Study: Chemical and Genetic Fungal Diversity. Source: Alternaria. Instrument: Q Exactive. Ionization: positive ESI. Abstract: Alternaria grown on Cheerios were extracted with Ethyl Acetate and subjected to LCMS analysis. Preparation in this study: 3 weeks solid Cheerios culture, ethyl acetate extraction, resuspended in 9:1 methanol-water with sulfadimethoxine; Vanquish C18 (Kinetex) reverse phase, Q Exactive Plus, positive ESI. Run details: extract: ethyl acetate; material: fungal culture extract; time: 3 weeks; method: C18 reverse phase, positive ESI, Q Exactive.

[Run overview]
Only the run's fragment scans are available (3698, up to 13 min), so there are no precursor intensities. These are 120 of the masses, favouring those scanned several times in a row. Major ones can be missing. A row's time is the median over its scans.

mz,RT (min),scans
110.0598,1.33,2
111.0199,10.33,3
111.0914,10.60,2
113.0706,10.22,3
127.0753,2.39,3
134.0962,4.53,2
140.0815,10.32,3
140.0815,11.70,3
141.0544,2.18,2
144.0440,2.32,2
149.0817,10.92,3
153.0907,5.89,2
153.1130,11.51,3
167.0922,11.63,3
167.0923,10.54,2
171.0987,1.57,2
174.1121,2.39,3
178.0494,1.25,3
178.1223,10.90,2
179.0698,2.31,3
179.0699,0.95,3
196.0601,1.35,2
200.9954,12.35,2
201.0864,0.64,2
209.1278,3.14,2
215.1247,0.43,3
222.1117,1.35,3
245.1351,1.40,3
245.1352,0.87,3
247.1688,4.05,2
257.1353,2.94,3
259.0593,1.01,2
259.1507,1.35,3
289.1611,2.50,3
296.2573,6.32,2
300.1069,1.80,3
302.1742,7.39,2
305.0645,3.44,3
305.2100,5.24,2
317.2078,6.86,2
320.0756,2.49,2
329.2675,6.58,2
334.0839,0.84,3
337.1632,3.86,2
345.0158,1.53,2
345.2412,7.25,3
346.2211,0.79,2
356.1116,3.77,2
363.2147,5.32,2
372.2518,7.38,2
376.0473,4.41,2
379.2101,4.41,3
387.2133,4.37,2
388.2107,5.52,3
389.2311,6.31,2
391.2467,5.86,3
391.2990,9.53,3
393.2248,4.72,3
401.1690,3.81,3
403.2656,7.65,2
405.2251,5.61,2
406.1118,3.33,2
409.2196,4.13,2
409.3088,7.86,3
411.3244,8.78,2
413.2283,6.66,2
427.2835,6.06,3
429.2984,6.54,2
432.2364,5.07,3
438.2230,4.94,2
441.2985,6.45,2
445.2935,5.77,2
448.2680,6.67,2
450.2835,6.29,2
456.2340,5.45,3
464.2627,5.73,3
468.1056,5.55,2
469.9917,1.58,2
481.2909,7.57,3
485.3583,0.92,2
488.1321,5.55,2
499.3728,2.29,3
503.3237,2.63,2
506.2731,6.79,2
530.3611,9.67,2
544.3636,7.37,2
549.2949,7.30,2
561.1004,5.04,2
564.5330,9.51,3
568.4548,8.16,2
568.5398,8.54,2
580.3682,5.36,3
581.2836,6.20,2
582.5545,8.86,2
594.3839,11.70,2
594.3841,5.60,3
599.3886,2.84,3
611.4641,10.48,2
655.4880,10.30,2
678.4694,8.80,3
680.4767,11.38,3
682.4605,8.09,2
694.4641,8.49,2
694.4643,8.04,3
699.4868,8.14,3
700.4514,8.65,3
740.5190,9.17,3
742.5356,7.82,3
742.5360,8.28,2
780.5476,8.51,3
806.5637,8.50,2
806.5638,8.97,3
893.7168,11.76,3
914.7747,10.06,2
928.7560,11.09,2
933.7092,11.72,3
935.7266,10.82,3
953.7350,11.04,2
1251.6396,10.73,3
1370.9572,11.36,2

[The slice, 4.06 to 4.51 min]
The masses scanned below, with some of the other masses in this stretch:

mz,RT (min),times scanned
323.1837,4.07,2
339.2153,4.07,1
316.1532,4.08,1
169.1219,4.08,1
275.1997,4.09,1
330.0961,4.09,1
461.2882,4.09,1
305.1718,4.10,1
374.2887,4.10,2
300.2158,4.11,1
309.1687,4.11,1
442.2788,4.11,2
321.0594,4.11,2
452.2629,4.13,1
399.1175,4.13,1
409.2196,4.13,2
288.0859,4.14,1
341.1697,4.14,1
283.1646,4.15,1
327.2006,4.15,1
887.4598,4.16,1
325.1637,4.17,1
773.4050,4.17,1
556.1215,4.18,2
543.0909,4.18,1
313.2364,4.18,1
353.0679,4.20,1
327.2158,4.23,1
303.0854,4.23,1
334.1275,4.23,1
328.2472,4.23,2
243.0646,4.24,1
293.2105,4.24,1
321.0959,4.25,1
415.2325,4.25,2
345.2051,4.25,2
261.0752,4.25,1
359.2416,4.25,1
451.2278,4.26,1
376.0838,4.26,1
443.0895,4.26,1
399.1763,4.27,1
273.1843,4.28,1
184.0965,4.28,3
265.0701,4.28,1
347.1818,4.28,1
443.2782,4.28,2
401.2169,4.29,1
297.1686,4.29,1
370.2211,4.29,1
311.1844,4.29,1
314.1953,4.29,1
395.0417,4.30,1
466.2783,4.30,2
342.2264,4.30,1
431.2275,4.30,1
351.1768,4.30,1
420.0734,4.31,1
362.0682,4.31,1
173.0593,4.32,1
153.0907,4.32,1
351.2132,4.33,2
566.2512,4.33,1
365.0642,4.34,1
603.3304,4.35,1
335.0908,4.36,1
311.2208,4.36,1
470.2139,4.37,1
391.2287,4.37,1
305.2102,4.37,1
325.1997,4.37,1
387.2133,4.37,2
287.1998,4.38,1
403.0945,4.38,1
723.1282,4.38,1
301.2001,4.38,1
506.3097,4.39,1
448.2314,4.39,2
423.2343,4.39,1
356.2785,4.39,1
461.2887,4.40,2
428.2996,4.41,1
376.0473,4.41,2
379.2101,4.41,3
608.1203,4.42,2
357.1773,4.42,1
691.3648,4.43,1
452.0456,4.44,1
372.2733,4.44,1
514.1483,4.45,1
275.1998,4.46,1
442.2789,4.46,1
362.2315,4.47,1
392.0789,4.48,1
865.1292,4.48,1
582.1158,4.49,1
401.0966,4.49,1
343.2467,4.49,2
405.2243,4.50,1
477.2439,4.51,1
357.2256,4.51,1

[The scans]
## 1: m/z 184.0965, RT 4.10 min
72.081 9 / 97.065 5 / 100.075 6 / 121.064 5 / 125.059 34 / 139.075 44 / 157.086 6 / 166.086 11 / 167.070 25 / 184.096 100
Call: Likely formula C9H13NO3 ([M+H]+, ion C9H14NO3+). Estimated probability 0.90.
Possible structures for C9H13NO3 [M+H]+ (probability):
- 15% 3-Aipta, CC(=O)C1=C(O)C(C(C)C)NC1=O
- 85% not listed
Peaks:
- 184.096 = C9H14NO3+ precursor
- 167.070 = C9H11O3+
- 166.086 = C9H12NO2+
- 157.086 = C8H13O3+
- 139.075 = C8H11O2+
- 125.059 = C7H9O2+
- 121.064 = C8H9O+
- 100.075 = C5H10NO+
- 97.065 = C6H9O+
- 72.081 = C4H10N+

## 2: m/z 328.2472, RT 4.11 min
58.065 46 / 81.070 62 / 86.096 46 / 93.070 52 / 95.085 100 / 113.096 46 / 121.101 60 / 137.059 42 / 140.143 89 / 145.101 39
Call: Tentative composition C18H34NO4+. Estimated probability 0.83.
Peaks:
- 145.101 = C11H13+
- 140.143 = C9H18N+
- 137.059 = C8H9O2+
- 113.096 = C7H13O+
- 95.085 = C7H11+
- 93.070 = C7H9+
- 86.096 = C5H12N+
- 81.070 = C6H9+
- 58.065 = C3H8N+

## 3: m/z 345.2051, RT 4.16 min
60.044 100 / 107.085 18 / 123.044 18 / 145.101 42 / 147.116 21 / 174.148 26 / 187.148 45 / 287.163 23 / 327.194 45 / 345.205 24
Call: The ion is C21H29O4+. Estimated probability 1.00.
Peaks:
- 345.205 = C21H29O4+ precursor
- 327.194 = C21H27O3+
- 287.163 = C18H23O3+
- 187.148 = C14H19+
- 147.116 = C11H15+
- 145.101 = C11H13+
- 123.044 = C7H7O2+
- 107.085 = C8H11+

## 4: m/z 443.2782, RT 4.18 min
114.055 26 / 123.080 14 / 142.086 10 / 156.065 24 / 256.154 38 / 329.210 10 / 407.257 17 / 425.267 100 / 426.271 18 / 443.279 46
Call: Tentative composition C27H39O5+. Estimated probability 0.83.
Possible structures for C27H38O5 [M+H]+ (probability):
- 10% Muzanzagenin, CC1CCC2(OC1)OC1CC3C4=CCC5=CC(=O)C(O)CC5(C)C4CC(O)C3(C)C1C2C
- 90% not listed
Peaks:
- 443.279 = C27H39O5+ precursor
- 425.267 = C27H37O4+
- 407.257 = C27H35O3+
- 329.210 = C21H29O3+
- 123.080 = C8H11O+

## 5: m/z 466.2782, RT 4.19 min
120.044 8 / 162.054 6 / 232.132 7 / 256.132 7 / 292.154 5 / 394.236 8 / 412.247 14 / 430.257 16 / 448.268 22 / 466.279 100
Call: The ion is C25H40NO7+. Estimated probability 0.92.
Peaks:
- 466.279 = C25H40NO7+ precursor
- 448.268 = C25H38NO6+
- 430.257 = C25H36NO5+
- 412.247 = C25H34NO4+
- 394.236 = C25H32NO3+
- 292.154 = C16H22NO4+
- 256.132 = C16H18NO2+
- 232.132 = C14H18NO2+
- 162.054 = C9H8NO2+
- 120.044 = C7H6NO+

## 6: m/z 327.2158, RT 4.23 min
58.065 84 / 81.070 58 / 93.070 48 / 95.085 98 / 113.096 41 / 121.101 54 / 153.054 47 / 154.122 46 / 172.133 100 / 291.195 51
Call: Precursor loses 2 H2O to 291.195. Fragments with one fitting formula: 154.122 C9H16NO+, 153.054 C8H9O3+, 113.096 C7H13O+, 95.085 C7H11+, 93.070 C7H9+, 81.070 C6H9+, 58.065 C3H8N+. Formula: undetermined. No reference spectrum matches.

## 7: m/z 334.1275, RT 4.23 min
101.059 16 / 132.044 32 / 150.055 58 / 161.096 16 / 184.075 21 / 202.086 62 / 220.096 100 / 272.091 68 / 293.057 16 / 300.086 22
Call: Likely formula C17H19NO6 ([M+H]+, ion C17H20NO6+). Estimated probability 0.77.
Peaks:
- 300.086 = C16H14NO5+
- 272.091 = C15H14NO4+
- 220.096 = C12H14NO3+
- 202.086 = C12H12NO2+
- 184.075 = C12H10NO+
- 161.096 = C11H13O+
- 150.055 = C8H8NO2+
- 132.044 = C8H6NO+
- 101.059 = C5H9O2+

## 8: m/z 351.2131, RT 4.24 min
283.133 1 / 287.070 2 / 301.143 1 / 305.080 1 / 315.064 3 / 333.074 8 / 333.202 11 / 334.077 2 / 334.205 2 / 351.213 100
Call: Likely formula C18H32O5 ([M+Na]+, ion C18H32NaO5+).

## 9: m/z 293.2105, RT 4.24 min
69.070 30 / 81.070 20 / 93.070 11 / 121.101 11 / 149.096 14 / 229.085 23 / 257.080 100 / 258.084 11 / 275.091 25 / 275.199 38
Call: The ion is C18H29O3+. Estimated probability 0.98.
Peaks:
- 275.199 = C18H27O2+
- 149.096 = C10H13O+
- 93.070 = C7H9+
- 81.070 = C6H9+
- 69.070 = C5H9+

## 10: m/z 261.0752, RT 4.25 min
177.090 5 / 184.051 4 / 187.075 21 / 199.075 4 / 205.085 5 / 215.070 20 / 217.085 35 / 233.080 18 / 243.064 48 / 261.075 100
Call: The ion is C14H13O5+. Estimated probability 1.00.
Peaks:
- 261.075 = C14H13O5+ precursor
- 243.064 = C14H11O4+
- 233.080 = C13H13O4+
- 217.085 = C13H13O3+
- 215.070 = C13H11O3+
- 205.085 = C12H13O3+
- 199.075 = C13H11O2+
- 187.075 = C12H11O2+
- 177.090 = C11H13O2+

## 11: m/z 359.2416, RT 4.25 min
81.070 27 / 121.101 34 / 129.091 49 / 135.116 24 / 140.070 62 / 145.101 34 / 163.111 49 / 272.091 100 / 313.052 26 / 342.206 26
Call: Fragments with one fitting formula: 163.111 C11H15O+, 145.101 C11H13+, 140.070 C7H10NO2+, 135.116 C10H15+, 129.091 C7H13O2+, 81.070 C6H9+. Formula: undetermined. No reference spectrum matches.

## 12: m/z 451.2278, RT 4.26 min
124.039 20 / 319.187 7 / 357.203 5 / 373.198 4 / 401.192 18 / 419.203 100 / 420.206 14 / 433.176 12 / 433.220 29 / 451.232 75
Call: Precursor loses CH4O to 419.203. Fragments with one fitting formula: 124.039 C6H6NO2+. Formula: undetermined. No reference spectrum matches.

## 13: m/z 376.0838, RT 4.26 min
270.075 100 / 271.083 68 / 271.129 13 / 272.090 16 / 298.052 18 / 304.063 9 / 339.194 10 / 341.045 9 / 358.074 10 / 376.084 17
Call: Tentative composition C18H18NO6S+. Estimated probability 0.56.
Peaks:
- 376.084 = C18H18NO6S+ precursor
- 358.074 = C18H16NO5S+
- 304.063 = C15H14NO4S+
- 298.052 = C16H12NO3S+
- 271.083 = C15H13NO4+•
- 270.075 = C15H12NO4+

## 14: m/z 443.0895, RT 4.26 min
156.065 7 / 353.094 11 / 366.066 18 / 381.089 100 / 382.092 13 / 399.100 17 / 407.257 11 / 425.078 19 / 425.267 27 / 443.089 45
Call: Likely formula C21H18N2O7S ([M+H]+, ion C21H19N2O7S+). Estimated probability 0.81.
Peaks:
- 443.089 = C21H19N2O7S+ precursor
- 425.078 = C21H17N2O6S+
- 399.100 = C20H19N2O5S+
- 381.089 = C20H17N2O4S+
- 366.066 = C19H14N2O4S+•
- 353.094 = C19H17N2O3S+
- 156.065 = C7H10NO3+

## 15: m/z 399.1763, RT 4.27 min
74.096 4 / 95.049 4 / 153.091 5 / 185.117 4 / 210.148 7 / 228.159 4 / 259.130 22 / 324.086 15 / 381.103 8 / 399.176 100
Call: Tentative composition C21H28NaO6+.

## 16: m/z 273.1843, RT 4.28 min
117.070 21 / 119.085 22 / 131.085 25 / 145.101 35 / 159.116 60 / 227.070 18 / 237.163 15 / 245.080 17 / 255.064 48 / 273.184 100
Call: The ion is C18H25O2+. Estimated probability 1.00.
Peaks:
- 273.184 = C18H25O2+ precursor
- 237.163 = C18H21+
- 159.116 = C12H15+
- 145.101 = C11H13+
- 131.085 = C10H11+
- 119.085 = C9H11+
- 117.070 = C9H9+

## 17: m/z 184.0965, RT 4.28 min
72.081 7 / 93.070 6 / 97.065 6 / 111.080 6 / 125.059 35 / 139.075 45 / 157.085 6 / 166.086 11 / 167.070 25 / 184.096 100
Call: Likely formula C9H13NO3 ([M+H]+, ion C9H14NO3+). Estimated probability 0.91.
Possible structures for C9H13NO3 [M+H]+ (probability):
- 19% 3-Aipta, CC(=O)C1=C(O)C(C(C)C)NC1=O
- 81% not listed
Peaks:
- 184.096 = C9H14NO3+ precursor
- 167.070 = C9H11O3+
- 166.086 = C9H12NO2+
- 157.085 = C8H13O3+
- 139.075 = C8H11O2+
- 125.059 = C7H9O2+
- 111.080 = C7H11O+
- 97.065 = C6H9O+
- 93.070 = C7H9+
- 72.081 = C4H10N+

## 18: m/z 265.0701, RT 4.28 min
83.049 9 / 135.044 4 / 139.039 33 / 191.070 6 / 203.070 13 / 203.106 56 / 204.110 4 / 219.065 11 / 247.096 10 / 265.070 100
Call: Likely formula C13H12O6 ([M+H]+, ion C13H13O6+). Estimated probability 0.89.
Peaks:
- 265.070 = C13H13O6+ precursor
- 219.065 = C12H11O4+
- 203.070 = C12H11O3+
- 191.070 = C11H11O3+
- 139.039 = C7H7O3+
- 135.044 = C8H7O2+
- 83.049 = C5H7O+

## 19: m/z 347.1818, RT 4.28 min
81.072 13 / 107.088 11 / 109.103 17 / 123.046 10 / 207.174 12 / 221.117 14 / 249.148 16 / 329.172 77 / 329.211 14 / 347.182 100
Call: The ion is C18H28NaO5+. This ion alone may not settle the call.

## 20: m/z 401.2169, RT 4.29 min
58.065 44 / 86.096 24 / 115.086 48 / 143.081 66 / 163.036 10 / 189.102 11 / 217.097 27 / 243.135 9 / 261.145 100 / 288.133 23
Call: Likely formula C21H28N4O4 ([M+H]+, ion C21H29N4O4+). A better scan would help confirm this. Estimated probability 0.73.
Possible structures for C21H28N4O4 [M+H]+ (probability):
- 20% CC(C)CC1NC(=O)C(C)N(C)C(=O)CNC(=O)C(=Cc2ccccc2)NC1=O
- 80% not listed
Peaks:
- 288.133 = C15H18N3O3+
- 261.145 = C14H19N3O2+•
- 217.097 = C12H13N2O2+
- 189.102 = C11H13N2O+
- 143.081 = C6H11N2O2+
- 115.086 = C5H11N2O+
- 86.096 = C5H12N+
- 58.065 = C3H8N+

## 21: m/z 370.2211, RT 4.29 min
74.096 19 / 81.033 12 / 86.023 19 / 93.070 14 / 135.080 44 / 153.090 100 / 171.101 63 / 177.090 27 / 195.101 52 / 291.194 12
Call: Tentative composition C19H32NO6+. Estimated probability 0.79.
Peaks:
- 291.194 = C18H27O3+
- 195.101 = C11H15O3+
- 177.090 = C11H13O2+
- 171.101 = C9H15O3+
- 153.090 = C9H13O2+
- 135.080 = C9H11O+
- 93.070 = C7H9+
- 86.023 = C3H4NO2+
- 81.033 = C5H5O+
- 74.096 = C4H12N+

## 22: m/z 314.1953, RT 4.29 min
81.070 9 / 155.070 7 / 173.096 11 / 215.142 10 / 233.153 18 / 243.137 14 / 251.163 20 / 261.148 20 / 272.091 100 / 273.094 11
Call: Likely formula C16H24O5 ([M+NH4]+, ion C16H28NO5+). Much of the strong signal is not assigned to this ion.

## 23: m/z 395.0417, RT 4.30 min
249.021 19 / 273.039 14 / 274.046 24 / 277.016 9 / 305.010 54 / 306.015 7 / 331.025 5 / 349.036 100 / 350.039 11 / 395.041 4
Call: Precursor loses CH2O2 to 349.036. Formula candidates: C16H10F3N4O3S+ 0.60. Assuming C16H10F3N4O3S+: peaks explained: 349.036 C15H8F3N4OS+, 331.025 C15H6F3N4S+, 305.010 C13H4F3N4S+, 274.046 C15H7F3NO+. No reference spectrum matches.

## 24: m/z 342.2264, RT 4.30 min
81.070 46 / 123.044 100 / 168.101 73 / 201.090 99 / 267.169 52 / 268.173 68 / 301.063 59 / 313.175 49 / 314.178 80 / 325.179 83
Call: The ion is C18H32NO5+. A better scan would help confirm this. Estimated probability 0.97.
Peaks:
- 168.101 = C9H14NO2+
- 123.044 = C7H7O2+
- 81.070 = C6H9+

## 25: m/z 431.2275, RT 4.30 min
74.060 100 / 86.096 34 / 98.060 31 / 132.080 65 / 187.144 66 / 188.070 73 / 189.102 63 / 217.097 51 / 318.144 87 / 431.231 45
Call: Tentatively CC(C)CC1NC(=O)C(CO)N(C)C(=O)CNC(=O)C(=Cc2ccccc2)N(C)C1=O or a related isomer (C22H30N4O5, [M+H]+). Estimated probability 0.52. Likely class: Carboxylic acids and derivatives.
Possible structures for C22H30N4O5 [M+H]+ (probability):
- 38% CC(C)CC1NC(=O)C(CO)N(C)C(=O)CNC(=O)C(=Cc2ccccc2)N(C)C1=O
- 3% CCC(C)C1NC(=O)C(CO)N(C)C(=O)CNC(=O)C(=Cc2ccccc2)N(C)C1=O (in silico)
- 59% not listed
Peaks:
- 431.231 = C22H31N4O5+ precursor
- 318.144 = C16H20N3O4+
- 217.097 = C12H13N2O2+
- 189.102 = C11H13N2O+
- 188.070 = C11H10NO2+
- 187.144 = C9H19N2O2+
- 132.080 = C9H10N+
- 98.060 = C5H8NO+
- 86.096 = C5H12N+
- 74.060 = C3H8NO+

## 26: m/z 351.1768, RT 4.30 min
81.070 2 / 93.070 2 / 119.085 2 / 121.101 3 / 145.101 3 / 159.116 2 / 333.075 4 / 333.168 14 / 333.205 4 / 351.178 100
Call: Tentative composition C17H28NaO6+. A better scan would help confirm this.

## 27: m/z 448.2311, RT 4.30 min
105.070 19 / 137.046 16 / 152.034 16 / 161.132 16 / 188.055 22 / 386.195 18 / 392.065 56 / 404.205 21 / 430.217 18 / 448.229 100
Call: Tentative composition C24H34NO7+. Estimated probability 0.58.
Peaks:
- 448.229 = C24H34NO7+ precursor
- 404.205 = C22H30NO6+
- 386.195 = C22H28NO5+
- 188.055 = C7H10NO5+
- 161.132 = C12H17+
- 152.034 = C7H6NO3+
- 105.070 = C8H9+

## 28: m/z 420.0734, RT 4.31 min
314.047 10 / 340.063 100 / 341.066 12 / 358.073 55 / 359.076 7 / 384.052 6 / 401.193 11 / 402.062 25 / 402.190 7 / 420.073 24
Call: Likely iron adduct ion: FeC18H22NO7+. Estimated probability 0.54.

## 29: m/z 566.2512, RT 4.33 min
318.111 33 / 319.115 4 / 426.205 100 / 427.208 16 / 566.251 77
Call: Formula candidates: C27H40N3O8S+ 0.44. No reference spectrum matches.

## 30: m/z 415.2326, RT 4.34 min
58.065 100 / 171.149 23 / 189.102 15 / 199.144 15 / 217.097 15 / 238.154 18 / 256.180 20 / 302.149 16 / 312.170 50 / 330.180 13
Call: C22H30N4O4, [M+H]+: Tentoxin or an isomer (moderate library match). CC(C)CC1NC(=O)C(C)N(C)C(=O)CNC(=O)C(=Cc2ccccc2)N(C)C1=O. Belongs to Organic acids and derivatives > Carboxylic acids and derivatives.
Peaks:
- 330.180 = C18H24N3O3+
- 312.170 = C18H22N3O2+
- 302.149 = C16H20N3O3+
- 256.180 = C16H22N3+
- 238.154 = C12H20N3O2+
- 217.097 = C12H13N2O2+
- 199.144 = C10H19N2O2+
- 189.102 = C11H13N2O+
- 171.149 = C9H19N2O+
- 58.065 = C3H8N+

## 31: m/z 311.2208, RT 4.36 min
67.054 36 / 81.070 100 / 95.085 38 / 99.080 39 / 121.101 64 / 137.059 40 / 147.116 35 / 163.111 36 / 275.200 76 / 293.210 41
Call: The ion is C18H31O4+. Estimated probability 1.00. Likely class: Fatty Acyls.
Peaks:
- 293.210 = C18H29O3+
- 275.200 = C18H27O2+
- 163.111 = C11H15O+
- 147.116 = C11H15+
- 137.059 = C8H9O2+
- 99.080 = C6H11O+
- 95.085 = C7H11+
- 81.070 = C6H9+
- 67.054 = C5H7+

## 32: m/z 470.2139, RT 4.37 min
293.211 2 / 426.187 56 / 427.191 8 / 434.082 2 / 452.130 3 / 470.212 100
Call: Likely formula C24H33NO7 ([M+Na]+, ion C24H33NNaO7+). Estimated probability 0.78.
Peaks:
- 470.212 = C24H33NNaO7+ precursor
- 426.187 = C22H29NNaO6+

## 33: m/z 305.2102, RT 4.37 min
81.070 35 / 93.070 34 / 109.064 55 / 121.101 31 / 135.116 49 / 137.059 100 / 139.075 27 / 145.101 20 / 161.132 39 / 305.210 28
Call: The ion is C19H29O3+. Estimated probability 1.00.
Peaks:
- 305.210 = C19H29O3+ precursor
- 161.132 = C12H17+
- 145.101 = C11H13+
- 139.075 = C8H11O2+
- 137.059 = C8H9O2+
- 135.116 = C10H15+
- 109.064 = C7H9O+
- 93.070 = C7H9+
- 81.070 = C6H9+

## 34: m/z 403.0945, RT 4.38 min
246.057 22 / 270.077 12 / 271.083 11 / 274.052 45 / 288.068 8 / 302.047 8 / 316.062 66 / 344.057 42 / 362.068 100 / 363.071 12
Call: Likely iron adduct ion: FeC18H23N2O5+. Estimated probability 0.60.

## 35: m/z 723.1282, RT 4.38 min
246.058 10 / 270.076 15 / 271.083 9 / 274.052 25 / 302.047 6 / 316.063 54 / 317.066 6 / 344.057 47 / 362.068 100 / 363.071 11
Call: The ion at 362.068 would be the monomer if this is a proton-bound dimer. Formula candidates: C33H27N2O17+ 0.09. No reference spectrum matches.

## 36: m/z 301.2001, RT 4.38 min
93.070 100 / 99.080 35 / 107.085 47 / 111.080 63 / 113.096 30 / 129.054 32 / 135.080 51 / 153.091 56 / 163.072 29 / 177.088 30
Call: Likely formula C16H28O5 ([M+H]+, ion C16H29O5+). Estimated probability 0.76.
Peaks:
- 153.091 = C9H13O2+
- 135.080 = C9H11O+
- 129.054 = C6H9O3+
- 113.096 = C7H13O+
- 111.080 = C7H11O+
- 107.085 = C8H11+
- 99.080 = C6H11O+
- 93.070 = C7H9+

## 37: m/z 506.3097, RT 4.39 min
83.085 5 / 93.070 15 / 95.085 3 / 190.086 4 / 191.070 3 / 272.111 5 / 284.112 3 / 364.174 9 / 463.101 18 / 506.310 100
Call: The ion is C28H44NO7+. Estimated probability 0.94.
Peaks:
- 506.310 = C28H44NO7+ precursor
- 364.174 = C19H26NO6+
- 284.112 = C13H18NO6+
- 272.111 = C12H18NO6+
- 191.070 = C11H11O3+
- 190.086 = C11H12NO2+
- 95.085 = C7H11+
- 93.070 = C7H9+
- 83.085 = C6H11+

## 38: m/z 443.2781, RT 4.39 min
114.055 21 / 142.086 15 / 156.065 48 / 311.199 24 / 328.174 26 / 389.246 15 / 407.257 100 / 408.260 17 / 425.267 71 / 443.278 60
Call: The ion is C27H39O5+. A better scan would help confirm this. Estimated probability 0.97.
Peaks:
- 443.278 = C27H39O5+ precursor
- 425.267 = C27H37O4+
- 407.257 = C27H35O3+
- 389.246 = C27H33O2+
- 311.199 = C21H27O2+

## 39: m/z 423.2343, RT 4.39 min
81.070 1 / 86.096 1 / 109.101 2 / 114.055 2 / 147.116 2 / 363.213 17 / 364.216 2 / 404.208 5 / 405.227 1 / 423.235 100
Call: Tentative composition C21H36NaO7+. Estimated probability 0.78.
Peaks:
- 423.235 = C21H36NaO7+ precursor
- 363.213 = C19H32NaO5+
- 147.116 = C11H15+
- 109.101 = C8H13+
- 81.070 = C6H9+

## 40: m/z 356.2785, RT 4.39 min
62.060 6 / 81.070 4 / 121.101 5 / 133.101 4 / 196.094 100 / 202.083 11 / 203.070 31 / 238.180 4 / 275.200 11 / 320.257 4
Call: The ion is C20H38NO4+. A better scan would help confirm this. Much of the strong signal is not assigned to this ion.

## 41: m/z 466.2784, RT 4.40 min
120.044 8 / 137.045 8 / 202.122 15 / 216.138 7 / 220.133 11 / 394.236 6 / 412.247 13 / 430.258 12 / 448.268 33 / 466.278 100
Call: The ion is C25H40NO7+. Estimated probability 0.92.
Peaks:
- 466.278 = C25H40NO7+ precursor
- 448.268 = C25H38NO6+
- 430.258 = C25H36NO5+
- 412.247 = C25H34NO4+
- 394.236 = C25H32NO3+
- 220.133 = C13H18NO2+
- 216.138 = C14H18NO+
- 202.122 = C13H16NO+
- 120.044 = C7H6NO+

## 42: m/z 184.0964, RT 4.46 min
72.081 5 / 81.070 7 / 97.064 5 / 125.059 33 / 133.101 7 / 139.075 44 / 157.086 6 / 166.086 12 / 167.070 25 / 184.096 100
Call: The ion is C9H14NO3+. Estimated probability 1.00.
Peaks:
- 184.096 = C9H14NO3+ precursor
- 167.070 = C9H11O3+
- 166.086 = C9H12NO2+
- 157.086 = C8H13O3+
- 139.075 = C8H11O2+
- 125.059 = C7H9O2+
- 97.064 = C6H9O+
- 81.070 = C6H9+
- 72.081 = C4H10N+

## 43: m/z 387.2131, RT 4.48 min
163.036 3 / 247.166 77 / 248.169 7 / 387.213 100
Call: Likely formula C21H32O5 ([M+Na]+, ion C21H32NaO5+). Estimated probability 0.98.
Possible structures for C21H32O5 [M+Na]+ (probability):
- 22% Talarolutin B, CC1CC(=O)C2=C(O1)OC1(C)CCC3C(C)(C)C(O)CC(O)C3(C)C1C2
- 11% Tricycloalternarene 6a, CC(CCC(O)C(C)(C)O)C1=CCC2(C)OC3=C(CC12)C(=O)CCC3O
- 11% Tricycloalternarene E, CC(CO)CCCC(C)C1=CCC2(C)OC3=C(CC12O)C(=O)C(O)CC3
- 8% Tricycloalternarene 6b, CC(CCC(O)C(C)(C)O)C1=CCC2(C)OC3=C(CC12)C(=O)C(O)CC3
- 48% not listed
Peaks:
- 387.213 = C21H32NaO5+ precursor
- 247.166 = C14H24NaO2+

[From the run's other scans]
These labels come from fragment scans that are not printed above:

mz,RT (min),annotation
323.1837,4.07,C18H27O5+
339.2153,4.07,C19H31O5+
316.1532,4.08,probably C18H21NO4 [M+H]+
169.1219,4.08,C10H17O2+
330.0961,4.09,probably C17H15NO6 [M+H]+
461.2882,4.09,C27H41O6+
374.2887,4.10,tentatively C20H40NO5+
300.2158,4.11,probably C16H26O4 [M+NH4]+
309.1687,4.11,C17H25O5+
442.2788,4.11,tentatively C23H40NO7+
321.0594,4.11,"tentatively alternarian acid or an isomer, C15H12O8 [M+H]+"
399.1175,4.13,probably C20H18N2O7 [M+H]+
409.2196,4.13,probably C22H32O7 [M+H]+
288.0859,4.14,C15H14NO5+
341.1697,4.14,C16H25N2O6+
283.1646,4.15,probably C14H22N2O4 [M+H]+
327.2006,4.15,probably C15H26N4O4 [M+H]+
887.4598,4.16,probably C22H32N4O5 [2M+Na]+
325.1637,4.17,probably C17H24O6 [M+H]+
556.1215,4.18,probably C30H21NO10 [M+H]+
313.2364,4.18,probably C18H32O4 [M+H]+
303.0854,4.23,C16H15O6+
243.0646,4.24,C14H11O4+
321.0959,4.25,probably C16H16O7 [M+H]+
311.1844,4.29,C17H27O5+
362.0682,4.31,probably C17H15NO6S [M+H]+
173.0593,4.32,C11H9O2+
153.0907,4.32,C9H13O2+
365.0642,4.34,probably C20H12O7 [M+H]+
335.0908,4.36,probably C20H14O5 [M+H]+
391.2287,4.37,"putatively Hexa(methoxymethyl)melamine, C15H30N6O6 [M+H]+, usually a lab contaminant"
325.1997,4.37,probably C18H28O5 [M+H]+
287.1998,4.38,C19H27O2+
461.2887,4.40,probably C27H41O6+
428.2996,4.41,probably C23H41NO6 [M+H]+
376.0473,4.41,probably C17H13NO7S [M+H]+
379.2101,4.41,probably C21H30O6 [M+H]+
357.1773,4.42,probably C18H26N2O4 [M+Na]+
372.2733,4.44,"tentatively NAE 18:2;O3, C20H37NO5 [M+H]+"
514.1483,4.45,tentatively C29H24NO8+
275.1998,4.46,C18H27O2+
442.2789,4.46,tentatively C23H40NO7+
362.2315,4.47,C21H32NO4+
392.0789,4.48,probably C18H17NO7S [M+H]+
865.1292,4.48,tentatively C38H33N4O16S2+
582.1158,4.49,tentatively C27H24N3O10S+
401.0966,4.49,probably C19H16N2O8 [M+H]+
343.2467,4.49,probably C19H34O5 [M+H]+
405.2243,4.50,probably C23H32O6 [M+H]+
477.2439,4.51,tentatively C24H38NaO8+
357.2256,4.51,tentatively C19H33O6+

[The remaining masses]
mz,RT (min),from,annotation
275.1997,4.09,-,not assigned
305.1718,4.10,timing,probably [M+Na]+ of the molecule that gives 300.2158 (C16H26O4)
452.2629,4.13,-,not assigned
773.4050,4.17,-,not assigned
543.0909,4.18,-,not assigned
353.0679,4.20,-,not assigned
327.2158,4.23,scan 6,not assigned
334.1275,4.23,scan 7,probably C17H19NO6 [M+H]+
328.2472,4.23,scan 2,tentatively C18H34NO4+
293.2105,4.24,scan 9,C18H29O3+
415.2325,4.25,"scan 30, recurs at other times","tentatively Tentoxin or an isomer, C22H30N4O4 [M+H]+ (perhaps background, or a peak's tail)"
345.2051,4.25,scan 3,C21H29O4+
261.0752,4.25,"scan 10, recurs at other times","C14H13O5+ (perhaps background, or a peak's tail)"
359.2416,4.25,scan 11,not assigned
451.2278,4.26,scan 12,not assigned
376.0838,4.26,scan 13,tentatively C18H18NO6S+
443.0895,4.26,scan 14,probably C21H18N2O7S [M+H]+
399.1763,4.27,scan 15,tentatively C21H28NaO6+
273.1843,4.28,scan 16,C18H25O2+
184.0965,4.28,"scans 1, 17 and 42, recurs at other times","probably C9H13NO3 [M+H]+ (perhaps background, or a peak's tail)"
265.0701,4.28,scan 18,probably C13H12O6 [M+H]+
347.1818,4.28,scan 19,probably C18H28NaO5+
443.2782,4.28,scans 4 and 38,tentatively C27H39O5+
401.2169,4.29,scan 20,probably C21H28N4O4 [M+H]+
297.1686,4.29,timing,probably [M+H]+ of the molecule that gives 314.1953 (C16H24O5)
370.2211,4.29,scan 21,tentatively C19H32NO6+
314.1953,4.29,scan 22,probably C16H24O5 [M+NH4]+ (the spectrum may be mixed)
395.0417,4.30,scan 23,not assigned
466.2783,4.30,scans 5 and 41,C25H40NO7+
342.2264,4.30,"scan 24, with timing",probably [M+NH4]+ of the molecule that gives 325.1997 (C18H28O5)
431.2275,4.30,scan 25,"tentatively CC(C)CC1NC(=O)C(CO)N(C)C(=O)CNC(=O)C(=Cc2ccccc2)N(C)C1=O or an isomer, C22H30N4O5 [M+H]+"
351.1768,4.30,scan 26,tentatively C17H28NaO6+
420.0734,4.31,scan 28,probably an iron adduct ion
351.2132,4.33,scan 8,probably C18H32O5 [M+Na]+
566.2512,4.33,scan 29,not assigned
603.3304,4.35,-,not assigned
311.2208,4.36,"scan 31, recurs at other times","C18H31O4+ (perhaps background, or a peak's tail)"
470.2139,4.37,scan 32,probably C24H33NO7 [M+Na]+
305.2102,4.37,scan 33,C19H29O3+
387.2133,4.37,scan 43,probably C21H32O5 [M+Na]+
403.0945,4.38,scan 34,probably an iron adduct ion
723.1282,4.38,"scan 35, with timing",probably [2M+H]+ of the molecule that gives 362.0682 (C17H15NO6S)
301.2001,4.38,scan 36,probably C16H28O5 [M+H]+
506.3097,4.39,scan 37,C28H44NO7+
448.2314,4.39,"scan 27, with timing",probably [M+H]+ of the molecule that gives 470.2139 (C24H33NO7)
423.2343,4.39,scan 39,tentatively C21H36NaO7+
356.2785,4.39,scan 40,probably C20H38NO4+ (the spectrum may be mixed)
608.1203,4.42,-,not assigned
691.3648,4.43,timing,probably [2M+Na]+ of the molecule that gives 357.1773 (C18H26N2O4)
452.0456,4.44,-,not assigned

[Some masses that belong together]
- At 4.11 min, 2 masses probably come from one molecule, C16H26O4: 300.2158 [M+NH4]+ and 305.1718 [M+Na]+.
- At 4.29 min, 2 masses probably come from one molecule, C16H24O5: 314.1953 [M+NH4]+ and 297.1686 [M+H]+.
- At 4.31 min, 2 masses probably come from one molecule, C17H15NO6S: 362.0682 [M+H]+ and 723.1282 [2M+H]+.
- At 4.37 min, 2 masses probably come from one molecule, C24H33NO7: 470.2139 [M+Na]+ and 448.2314 [M+H]+.
- At 4.37 min, 2 masses probably come from one molecule, C18H28O5: 325.1997 [M+H]+ and 342.2264 [M+NH4]+.
- At 4.42 min, 2 masses probably come from one molecule, C18H26N2O4: 357.1773 [M+Na]+ and 691.3648 [2M+Na]+.